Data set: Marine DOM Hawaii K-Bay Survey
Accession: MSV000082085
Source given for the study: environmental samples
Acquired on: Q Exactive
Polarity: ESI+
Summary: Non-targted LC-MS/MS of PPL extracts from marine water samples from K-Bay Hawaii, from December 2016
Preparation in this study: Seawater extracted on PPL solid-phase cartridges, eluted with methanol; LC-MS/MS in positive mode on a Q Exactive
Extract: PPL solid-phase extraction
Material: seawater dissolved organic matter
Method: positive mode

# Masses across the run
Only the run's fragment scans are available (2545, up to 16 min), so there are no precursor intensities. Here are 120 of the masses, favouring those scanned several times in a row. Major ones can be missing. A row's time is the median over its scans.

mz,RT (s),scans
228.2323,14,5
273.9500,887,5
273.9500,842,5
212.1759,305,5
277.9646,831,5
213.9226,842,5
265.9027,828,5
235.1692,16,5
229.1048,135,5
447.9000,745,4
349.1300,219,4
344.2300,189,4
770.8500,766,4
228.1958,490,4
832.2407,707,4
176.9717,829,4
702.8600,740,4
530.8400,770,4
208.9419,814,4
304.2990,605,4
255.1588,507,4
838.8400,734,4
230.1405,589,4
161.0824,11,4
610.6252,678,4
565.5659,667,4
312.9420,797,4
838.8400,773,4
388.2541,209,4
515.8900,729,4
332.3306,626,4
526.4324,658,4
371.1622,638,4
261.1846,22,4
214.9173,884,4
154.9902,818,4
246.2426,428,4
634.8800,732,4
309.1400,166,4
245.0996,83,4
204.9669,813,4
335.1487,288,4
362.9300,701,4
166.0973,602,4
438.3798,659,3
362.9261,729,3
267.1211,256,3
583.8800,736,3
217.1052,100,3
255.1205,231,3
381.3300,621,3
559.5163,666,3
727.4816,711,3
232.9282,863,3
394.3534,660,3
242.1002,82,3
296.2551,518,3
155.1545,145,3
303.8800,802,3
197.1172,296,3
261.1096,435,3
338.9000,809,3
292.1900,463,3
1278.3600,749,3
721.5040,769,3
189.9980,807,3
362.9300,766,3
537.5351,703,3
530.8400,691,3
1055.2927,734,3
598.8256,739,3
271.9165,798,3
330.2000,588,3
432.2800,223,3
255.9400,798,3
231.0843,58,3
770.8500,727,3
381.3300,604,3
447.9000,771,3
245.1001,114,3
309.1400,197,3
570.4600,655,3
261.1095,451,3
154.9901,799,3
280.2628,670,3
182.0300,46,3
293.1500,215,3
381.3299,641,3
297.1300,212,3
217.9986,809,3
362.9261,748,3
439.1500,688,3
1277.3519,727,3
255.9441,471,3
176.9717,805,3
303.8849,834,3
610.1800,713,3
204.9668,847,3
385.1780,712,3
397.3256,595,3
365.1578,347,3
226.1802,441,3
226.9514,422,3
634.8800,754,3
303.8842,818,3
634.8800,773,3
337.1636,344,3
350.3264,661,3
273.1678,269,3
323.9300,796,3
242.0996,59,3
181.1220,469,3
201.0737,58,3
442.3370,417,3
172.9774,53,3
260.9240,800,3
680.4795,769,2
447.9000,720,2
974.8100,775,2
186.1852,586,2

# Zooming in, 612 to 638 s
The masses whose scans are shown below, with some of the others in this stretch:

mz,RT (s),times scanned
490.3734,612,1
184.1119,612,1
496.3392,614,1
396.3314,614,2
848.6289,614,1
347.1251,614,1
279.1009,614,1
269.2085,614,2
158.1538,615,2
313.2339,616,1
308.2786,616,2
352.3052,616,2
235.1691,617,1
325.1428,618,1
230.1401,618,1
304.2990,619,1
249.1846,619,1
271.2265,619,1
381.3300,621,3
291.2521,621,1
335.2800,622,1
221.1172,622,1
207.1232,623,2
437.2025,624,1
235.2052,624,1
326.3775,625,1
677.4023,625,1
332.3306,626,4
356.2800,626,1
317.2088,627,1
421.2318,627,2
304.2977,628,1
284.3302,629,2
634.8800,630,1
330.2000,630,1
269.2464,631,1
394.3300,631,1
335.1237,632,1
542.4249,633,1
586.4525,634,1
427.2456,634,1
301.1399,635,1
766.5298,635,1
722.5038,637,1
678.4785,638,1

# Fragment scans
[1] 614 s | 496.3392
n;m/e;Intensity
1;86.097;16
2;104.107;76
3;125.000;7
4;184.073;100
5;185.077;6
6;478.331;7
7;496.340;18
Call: Level 3: LPC 16:0 | C24H50NO7P | [M+H]+. Branching and the place of the chain on the backbone are not determined.
Peaks:
- 496.340 C24H51NO7P+ (precursor)
- 478.331 C24H49NO6P+ loss of H2O
- 184.073 C5H15NO4P+
- 125.000 C2H6O4P+
- 104.107 C5H14NO+
- 86.097 C5H12N+

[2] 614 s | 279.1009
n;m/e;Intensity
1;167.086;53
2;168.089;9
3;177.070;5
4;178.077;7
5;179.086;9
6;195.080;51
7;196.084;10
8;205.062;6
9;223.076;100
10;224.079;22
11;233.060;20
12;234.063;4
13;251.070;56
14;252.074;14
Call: Likely formula C18H14O3 ([M+H]+, ion C18H15O3+).
Structure candidates for C18H14O3 [M+H]+, most likely first:
- 2-ethoxy-3-phenylnaphthalene-1,4-dione, CCOC1=C(c2ccccc2)C(=O)c2ccccc2C1=O, p=34%
- 2-ethoxy-6-phenylnaphthalene-1,4-dione, CCOC1=CC(=O)c2cc(-c3ccccc3)ccc2C1=O, p=12%
- 2-(4-ethoxyphenyl)naphthalene-1,4-dione, CCOc1ccc(C2=CC(=O)c3ccccc3C2=O)cc1, p=5%
- 2-ethoxy-5-phenylnaphthalene-1,4-dione, CCOC1=CC(=O)c2c(cccc2-c2ccccc2)C1=O, p=3%
- other, p=46%
Peaks:
- 251.070 C16H11O3+ loss of C2H4
- 233.060 C16H9O2+ loss of C2H6O
- 223.076 C15H11O2+ loss of C3H4O
- 195.080 C14H11O+ loss of C4H4O2
- 179.086 C14H11+
- 177.070 C14H9+
- 167.086 C13H11+

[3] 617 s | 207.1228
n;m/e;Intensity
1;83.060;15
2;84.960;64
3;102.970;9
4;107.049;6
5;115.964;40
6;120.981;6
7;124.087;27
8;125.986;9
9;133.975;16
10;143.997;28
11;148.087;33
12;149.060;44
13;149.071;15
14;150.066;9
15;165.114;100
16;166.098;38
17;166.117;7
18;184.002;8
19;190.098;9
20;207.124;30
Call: Ion formula C10H15N4O+; adduct and structure open.
Peaks:
- 207.124 C10H15N4O+ (precursor)
- 190.098 C10H12N3O+ loss of NH3
- 166.098 C8H12N3O+ loss of C2H3N
- 165.114 C8H13N4+ loss of C2H2O
- 150.066 C7H8N3O+ loss of C3H7N
- 149.071 C8H9N2O+ loss of C2H6N2
- 148.087 C8H10N3+ loss of C2H5NO
- 124.087 C6H10N3+ loss of C4H5NO
- 107.049 C7H7O+
- 83.060 C4H7N2+

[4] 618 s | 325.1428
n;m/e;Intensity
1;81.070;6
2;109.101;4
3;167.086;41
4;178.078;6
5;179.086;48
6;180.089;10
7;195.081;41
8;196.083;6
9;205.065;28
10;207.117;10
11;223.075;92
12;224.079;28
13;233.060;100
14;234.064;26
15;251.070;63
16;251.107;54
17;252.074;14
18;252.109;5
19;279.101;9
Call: Likely formula C20H20O4 ([M+H]+, ion C20H21O4+).
Structure candidates for C20H20O4 [M+H]+, most likely first:
- diethyl (E)-2,3-diphenylbut-2-enedioate, CCOC(=O)C(=C(C(=O)OCC)c1ccccc1)c1ccccc1, p=34%
- other, p=66%
Peaks:
- 279.101 C18H15O3+ loss of C2H6O
- 251.107 C17H15O2+ loss of C3H6O2
- 251.070 C16H11O3+ loss of C4H10O
- 223.075 C15H11O2+
- 207.117 C16H15+
- 205.065 C15H9O+
- 195.081 C14H11O+
- 179.086 C14H11+
- 167.086 C13H11+
- 109.101 C8H13+
- 81.070 C6H9+

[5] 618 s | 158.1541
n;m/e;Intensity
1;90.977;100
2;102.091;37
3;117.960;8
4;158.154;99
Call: Likely formula C9H19NO ([M+H]+, ion C9H20NO+).

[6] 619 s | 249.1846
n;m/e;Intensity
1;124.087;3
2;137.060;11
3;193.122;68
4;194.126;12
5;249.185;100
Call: Likely 3',5'-Bis(tert-butyl)-4'-hydroxyacetophenone, CC(=O)c1cc(C(C)(C)C)c(O)c(C(C)(C)C)c1 (C16H24O2, [M+H]+).
Structure candidates for C16H24O2 [M+H]+, most likely first:
- 3',5'-Bis(tert-butyl)-4'-hydroxyacetophenone, CC(=O)c1cc(C(C)(C)C)c(O)c(C(C)(C)C)c1, p=86%
- 1-(3,5-dibutyl-4-hydroxyphenyl)ethanone, CCCCc1cc(C(C)=O)cc(CCCC)c1O, p=4%
- other, p=10%
Peaks:
- 249.185 C16H25O2+ (precursor)
- 193.122 C12H17O2+ (*c1cc(C(C)=O)cc(C(C)(C)C)c1O)
- 137.060 C8H9O2+

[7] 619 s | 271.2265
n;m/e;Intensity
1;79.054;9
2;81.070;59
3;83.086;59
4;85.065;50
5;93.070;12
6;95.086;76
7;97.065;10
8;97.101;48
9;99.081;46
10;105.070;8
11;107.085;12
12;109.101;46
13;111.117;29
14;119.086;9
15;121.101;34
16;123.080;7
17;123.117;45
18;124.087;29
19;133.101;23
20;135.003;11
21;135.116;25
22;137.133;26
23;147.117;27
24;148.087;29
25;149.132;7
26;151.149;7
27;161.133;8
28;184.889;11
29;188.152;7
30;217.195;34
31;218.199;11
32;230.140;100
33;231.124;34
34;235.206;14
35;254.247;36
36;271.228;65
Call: Likely formula C16H30O3 ([M+H]+, ion C16H31O3+).
Peaks:
- 271.228 C16H31O3+ (precursor)
- 235.206 C16H27O+ loss of 2 H2O
- 217.195 C16H25+ loss of 3 H2O
- 151.149 C11H19+
- 149.132 C11H17+
- 147.117 C11H15+
- 137.133 C10H17+
- 135.116 C10H15+
- 133.101 C10H13+
- 123.117 C9H15+
- 123.080 C8H11O+
- 121.101 C9H13+
- 119.086 C9H11+
- 111.117 C8H15+
- 109.101 C8H13+
- 107.085 C8H11+
- 105.070 C8H9+
- 99.081 C6H11O+
- 97.101 C7H13+
- 97.065 C6H9O+
- 95.086 C7H11+
- 93.070 C7H9+
- 85.065 C5H9O+
- 83.086 C6H11+
- 81.070 C6H9+
- 79.054 C6H7+

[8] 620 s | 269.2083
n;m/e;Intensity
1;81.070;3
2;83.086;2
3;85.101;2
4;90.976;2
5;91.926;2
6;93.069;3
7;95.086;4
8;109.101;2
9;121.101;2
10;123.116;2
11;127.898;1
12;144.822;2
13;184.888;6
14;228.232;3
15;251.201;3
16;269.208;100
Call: Best ion formula, uncertain: C14H30NaO3+. Another ion of the same compound would help confirm this.
Peaks:
- 269.208 C14H30NaO3+ (precursor)
- 123.116 C9H15+
- 121.101 C9H13+
- 109.101 C8H13+
- 95.086 C7H11+
- 93.069 C7H9+
- 85.101 C6H13+
- 83.086 C6H11+
- 81.070 C6H9+

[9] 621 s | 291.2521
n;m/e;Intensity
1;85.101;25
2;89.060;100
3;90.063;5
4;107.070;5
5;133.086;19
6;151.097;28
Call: Likely formula C16H34O4 ([M+H]+, ion C16H35O4+). Likely class: Organooxygen compounds.
Peaks:
- 151.097 C6H15O4+
- 107.070 C4H11O3+
- 85.101 C6H13+

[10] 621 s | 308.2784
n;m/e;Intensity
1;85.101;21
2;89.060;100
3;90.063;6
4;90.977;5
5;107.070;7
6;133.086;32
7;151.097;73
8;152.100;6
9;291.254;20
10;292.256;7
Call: [M+NH4]+ of C16H34O4; a weak lead is 2-[2-(2-decoxyethoxy)ethoxy]ethanol, CCCCCCCCCCOCCOCCOCCO or something close to it. Likely class: Organooxygen compounds.
Peaks:
- 291.254 C16H35O4+ loss of NH3
- 151.097 C6H15O4+
- 107.070 C4H11O3+
- 85.101 C6H13+

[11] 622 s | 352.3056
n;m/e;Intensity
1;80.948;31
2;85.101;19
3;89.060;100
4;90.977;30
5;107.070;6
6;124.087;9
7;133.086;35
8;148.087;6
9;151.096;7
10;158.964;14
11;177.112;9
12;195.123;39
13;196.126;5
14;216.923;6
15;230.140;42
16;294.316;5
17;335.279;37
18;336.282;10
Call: Likely formula C18H38O5 ([M+NH4]+, ion C18H42NO5+). Likely class: Organooxygen compounds.
Structure candidates for C18H38O5 [M+NH4]+, most likely first:
- 2-[2-[2-(2-decoxyethoxy)ethoxy]ethoxy]ethanol, CCCCCCCCCCOCCOCCOCCOCCO, p=12%
- 2-[2-[2-[2-(8-methylnonoxy)ethoxy]ethoxy]ethoxy]ethanol, CC(C)CCCCCCCOCCOCCOCCOCCO, p=8%
- 2-[2-[2-[2-(5-methylnonoxy)ethoxy]ethoxy]ethoxy]ethanol, CCCCC(C)CCCCOCCOCCOCCOCCO, p=6%
- other, p=74%
Peaks:
- 335.279 C18H39O5+ loss of NH3
- 195.123 C8H19O5+
- 151.096 C6H15O4+
- 107.070 C4H11O3+
- 85.101 C6H13+

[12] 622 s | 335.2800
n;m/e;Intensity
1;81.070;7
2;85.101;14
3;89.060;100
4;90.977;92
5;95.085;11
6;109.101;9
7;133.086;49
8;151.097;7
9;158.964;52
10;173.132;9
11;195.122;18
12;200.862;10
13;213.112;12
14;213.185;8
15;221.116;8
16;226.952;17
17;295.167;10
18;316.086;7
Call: Likely formula C18H38O5 ([M+H]+, ion C18H39O5+). Likely class: Organooxygen compounds. A better scan would help confirm this.
Peaks:
- 195.122 C8H19O5+
- 173.132 C13H17+
- 151.097 C6H15O4+
- 109.101 C8H13+
- 95.085 C7H11+
- 85.101 C6H13+
- 81.070 C6H9+

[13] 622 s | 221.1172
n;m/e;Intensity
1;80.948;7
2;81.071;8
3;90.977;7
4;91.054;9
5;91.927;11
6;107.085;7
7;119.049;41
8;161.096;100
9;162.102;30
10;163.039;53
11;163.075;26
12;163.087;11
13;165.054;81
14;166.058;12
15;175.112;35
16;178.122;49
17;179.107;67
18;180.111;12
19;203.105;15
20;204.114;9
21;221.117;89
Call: Likely formula C13H16O3 ([M+H]+, ion C13H17O3+).
Structure candidates for C13H16O3 [M+H]+, most likely first:
- 1-(5-Acetyl-2-hydroxyphenyl)-3-methylbutan-1-one, CC(=O)c1ccc(O)c(C(=O)CC(C)C)c1, p=10%
- 7-tert-butyl-1-oxaspiro[4.5]deca-6,9-diene-2,8-dione, CC(C)(C)C1=CC2(C=CC1=O)CCC(=O)O2, p=3%
- other, p=87%
Peaks:
- 221.117 C13H17O3+ (precursor)
- 203.105 C13H15O2+ loss of H2O
- 179.107 C11H15O2+ loss of C2H2O
- 175.112 C12H15O+ loss of CH2O2
- 165.054 C9H9O3+ loss of C4H8
- 163.075 C10H11O2+ loss of C3H6O
- 163.039 C9H7O3+ loss of C4H10
- 161.096 C11H13O+ loss of C2H4O2
- 119.049 C8H7O+
- 107.085 C8H11+
- 91.054 C7H7+
- 81.071 C6H9+

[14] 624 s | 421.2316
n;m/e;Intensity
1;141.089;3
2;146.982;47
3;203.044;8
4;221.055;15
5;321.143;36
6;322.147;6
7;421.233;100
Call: Likely formula C18H39O7P ([M+Na]+, ion C18H39NaO7P+). Likely class: Organic phosphoric acids and derivatives.
Structure candidates for C18H39O7P [M+Na]+, most likely first:
- Tri(butoxyethyl)phosphate, CCCCOCCOP(=O)(OCCOCCCC)OCCOCCCC, p=17%
- other, p=83%
Peaks:
- 421.233 C18H39NaO7P+ (precursor)
- 321.143 C12H27NaO6P+
- 221.055 C6H15NaO5P+
- 203.044 C6H13NaO4P+
- 146.982 C2H5NaO4P+
- 141.089 C6H14NaO2+

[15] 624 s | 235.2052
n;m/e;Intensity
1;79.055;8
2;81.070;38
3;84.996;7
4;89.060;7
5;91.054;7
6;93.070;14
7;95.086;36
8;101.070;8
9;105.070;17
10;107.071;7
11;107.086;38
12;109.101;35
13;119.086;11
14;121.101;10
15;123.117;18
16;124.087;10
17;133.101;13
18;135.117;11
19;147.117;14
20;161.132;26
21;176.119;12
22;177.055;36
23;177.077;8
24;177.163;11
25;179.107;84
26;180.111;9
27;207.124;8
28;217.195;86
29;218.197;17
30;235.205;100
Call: Comes out with scan 7, and together they fit one molecule, C16H30O3, as [M+H]+ there and [M+H-2H2O]+ here. The ion is then C16H27O+.
Peaks:
- 235.205 C16H27O+ (precursor)
- 217.195 C16H25+ loss of H2O
- 177.163 C13H21+ loss of C3H6O
- 161.132 C12H17+ loss of C4H10O
- 147.117 C11H15+ loss of C5H12O
- 135.117 C10H15+
- 133.101 C10H13+
- 123.117 C9H15+
- 121.101 C9H13+
- 119.086 C9H11+
- 109.101 C8H13+
- 107.086 C8H11+
- 105.070 C8H9+
- 95.086 C7H11+
- 93.070 C7H9+
- 91.054 C7H7+
- 81.070 C6H9+
- 79.055 C6H7+

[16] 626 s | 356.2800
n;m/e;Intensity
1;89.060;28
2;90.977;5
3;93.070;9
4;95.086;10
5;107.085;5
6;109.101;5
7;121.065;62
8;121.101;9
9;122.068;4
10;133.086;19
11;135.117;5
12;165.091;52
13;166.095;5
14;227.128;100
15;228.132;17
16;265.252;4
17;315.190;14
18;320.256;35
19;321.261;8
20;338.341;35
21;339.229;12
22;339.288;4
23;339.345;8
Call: Likely formula C20H34O4 ([M+NH4]+, ion C20H38NO4+).
Structure candidates for C20H34O4 [M+NH4]+, most likely first:
- CC(C)(C)CC(C)(C)c1ccc(OCCOCCOCCO)cc1, p=49%
- other, p=51%
Peaks:
- 265.252 C18H33O+ loss of C2H5NO3
- 227.128 C12H19O4+
- 165.091 C10H13O2+
- 135.117 C10H15+
- 121.101 C9H13+
- 121.065 C8H9O+
- 109.101 C8H13+
- 107.085 C8H11+
- 95.086 C7H11+
- 93.070 C7H9+

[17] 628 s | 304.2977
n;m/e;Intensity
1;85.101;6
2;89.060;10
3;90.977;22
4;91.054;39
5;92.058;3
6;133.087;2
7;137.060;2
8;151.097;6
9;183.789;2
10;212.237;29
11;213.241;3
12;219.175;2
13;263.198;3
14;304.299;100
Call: Benzododecinium, CCCCCCCCCCCC[N+](C)(C)Cc1ccccc1 or a close isomer (C21H38N, [M]+). Likely class: Benzene and substituted derivatives.
Peaks:
- 304.299 C21H38N+ (precursor)
- 212.237 C14H30N+ loss of C7H8
- 91.054 C7H7+
- 85.101 C6H13+

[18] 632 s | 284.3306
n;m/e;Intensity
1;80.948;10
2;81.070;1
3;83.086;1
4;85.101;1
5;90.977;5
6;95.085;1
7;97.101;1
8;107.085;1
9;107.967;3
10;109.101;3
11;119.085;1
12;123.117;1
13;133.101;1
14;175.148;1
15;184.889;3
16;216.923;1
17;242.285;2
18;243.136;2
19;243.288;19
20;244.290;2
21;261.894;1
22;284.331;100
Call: Losses from the precursor: C3H6 to 242.285.

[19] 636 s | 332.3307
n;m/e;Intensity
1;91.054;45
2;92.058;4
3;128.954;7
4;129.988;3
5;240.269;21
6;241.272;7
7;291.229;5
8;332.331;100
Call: Benzyl-dimethyl-tetradecylammonium, CCCCCCCCCCCCCC[N+](C)(C)Cc1ccccc1 or a close isomer (C23H42N, [M]+). Likely class: Benzene and substituted derivatives.
Peaks:
- 332.331 C23H42N+ (precursor)
- 240.269 C16H34N+ loss of C7H8
- 91.054 C7H7+

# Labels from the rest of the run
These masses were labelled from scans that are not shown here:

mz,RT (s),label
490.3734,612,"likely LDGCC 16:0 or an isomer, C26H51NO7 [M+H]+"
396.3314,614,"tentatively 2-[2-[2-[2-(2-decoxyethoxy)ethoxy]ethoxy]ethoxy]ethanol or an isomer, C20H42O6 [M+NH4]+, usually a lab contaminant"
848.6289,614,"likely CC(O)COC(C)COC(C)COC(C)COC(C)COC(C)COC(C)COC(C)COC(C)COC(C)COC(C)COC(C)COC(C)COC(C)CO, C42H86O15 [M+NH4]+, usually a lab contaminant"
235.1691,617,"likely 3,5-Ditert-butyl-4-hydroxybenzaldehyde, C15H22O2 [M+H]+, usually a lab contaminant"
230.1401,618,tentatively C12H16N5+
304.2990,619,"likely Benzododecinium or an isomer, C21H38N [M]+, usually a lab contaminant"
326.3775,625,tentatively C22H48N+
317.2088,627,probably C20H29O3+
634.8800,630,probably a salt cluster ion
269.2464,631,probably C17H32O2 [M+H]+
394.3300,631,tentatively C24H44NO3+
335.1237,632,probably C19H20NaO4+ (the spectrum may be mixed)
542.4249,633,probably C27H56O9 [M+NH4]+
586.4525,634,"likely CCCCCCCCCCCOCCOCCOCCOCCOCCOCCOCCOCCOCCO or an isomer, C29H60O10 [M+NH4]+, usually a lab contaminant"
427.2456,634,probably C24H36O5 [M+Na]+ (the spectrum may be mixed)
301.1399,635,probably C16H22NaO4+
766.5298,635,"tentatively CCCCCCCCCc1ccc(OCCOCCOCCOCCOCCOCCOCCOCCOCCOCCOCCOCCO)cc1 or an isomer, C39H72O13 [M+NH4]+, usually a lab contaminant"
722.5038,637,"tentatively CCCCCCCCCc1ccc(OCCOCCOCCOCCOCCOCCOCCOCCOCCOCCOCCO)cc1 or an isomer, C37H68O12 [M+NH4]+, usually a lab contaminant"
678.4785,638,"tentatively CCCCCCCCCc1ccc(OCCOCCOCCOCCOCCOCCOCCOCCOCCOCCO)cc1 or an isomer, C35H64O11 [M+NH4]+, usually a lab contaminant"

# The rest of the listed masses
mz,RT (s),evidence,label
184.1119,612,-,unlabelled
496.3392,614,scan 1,"LPC 16:0, C24H50NO7P [M+H]+"
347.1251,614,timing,probably [M+Na]+ of the molecule that gives 325.1428 (C20H20O4)
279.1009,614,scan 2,probably C18H14O3 [M+H]+
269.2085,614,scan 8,tentatively C14H30NaO3+
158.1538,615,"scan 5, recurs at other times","probably C9H19NO [M+H]+ (perhaps background, or a peak's tail)"
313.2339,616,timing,"probably [M+Na]+ of the molecule that gives 308.2786 (tentatively 2-[2-(2-decoxyethoxy)ethoxy]ethanol or an isomer), usually a lab contaminant"
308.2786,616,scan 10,"tentatively 2-[2-(2-decoxyethoxy)ethoxy]ethanol or an isomer, C16H34O4 [M+NH4]+, usually a lab contaminant"
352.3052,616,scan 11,"probably C18H38O5 [M+NH4]+, in a PEG-type series, so probably a contaminant"
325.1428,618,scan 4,probably C20H20O4 [M+H]+
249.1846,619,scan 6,"likely 3',5'-Bis(tert-butyl)-4'-hydroxyacetophenone, C16H24O2 [M+H]+, usually a lab contaminant"
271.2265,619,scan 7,probably C16H30O3 [M+H]+
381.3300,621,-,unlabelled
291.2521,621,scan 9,probably C16H34O4 [M+H]+
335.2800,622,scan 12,probably C18H38O5 [M+H]+
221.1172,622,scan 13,probably C13H16O3 [M+H]+
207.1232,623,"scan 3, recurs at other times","C10H15N4O+ (perhaps background, or a peak's tail)"
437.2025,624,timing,probably [M+K]+ of the molecule that gives 421.2318 (C18H39O7P)
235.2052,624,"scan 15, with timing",probably [M+H-2H2O]+ of the molecule that gives 271.2265 (C16H30O3)
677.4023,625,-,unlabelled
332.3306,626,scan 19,"Benzyl-dimethyl-tetradecylammonium or an isomer, C23H42N [M]+, usually a lab contaminant"
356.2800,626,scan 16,probably C20H34O4 [M+NH4]+
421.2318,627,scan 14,probably C18H39O7P [M+Na]+
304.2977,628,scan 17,"Benzododecinium or an isomer, C21H38N [M]+, usually a lab contaminant"
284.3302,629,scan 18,unlabelled
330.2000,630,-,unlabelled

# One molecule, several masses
- At 616 s, 2 masses probably come from one molecule, tentatively 2-[2-(2-decoxyethoxy)ethoxy]ethanol or an isomer (C16H34O4), usually a lab contaminant: 308.2786 [M+NH4]+ and 313.2339 [M+Na]+.
- At 618 s, 2 masses probably come from one molecule, C20H20O4: 325.1428 [M+H]+ and 347.1251 [M+Na]+.
- At 619 s, 2 masses probably come from one molecule, C16H30O3: 271.2265 [M+H]+ and 235.2052 [M+H-2H2O]+.
- At 627 s, 2 masses probably come from one molecule, C18H39O7P: 421.2318 [M+Na]+ and 437.2025 [M+K]+.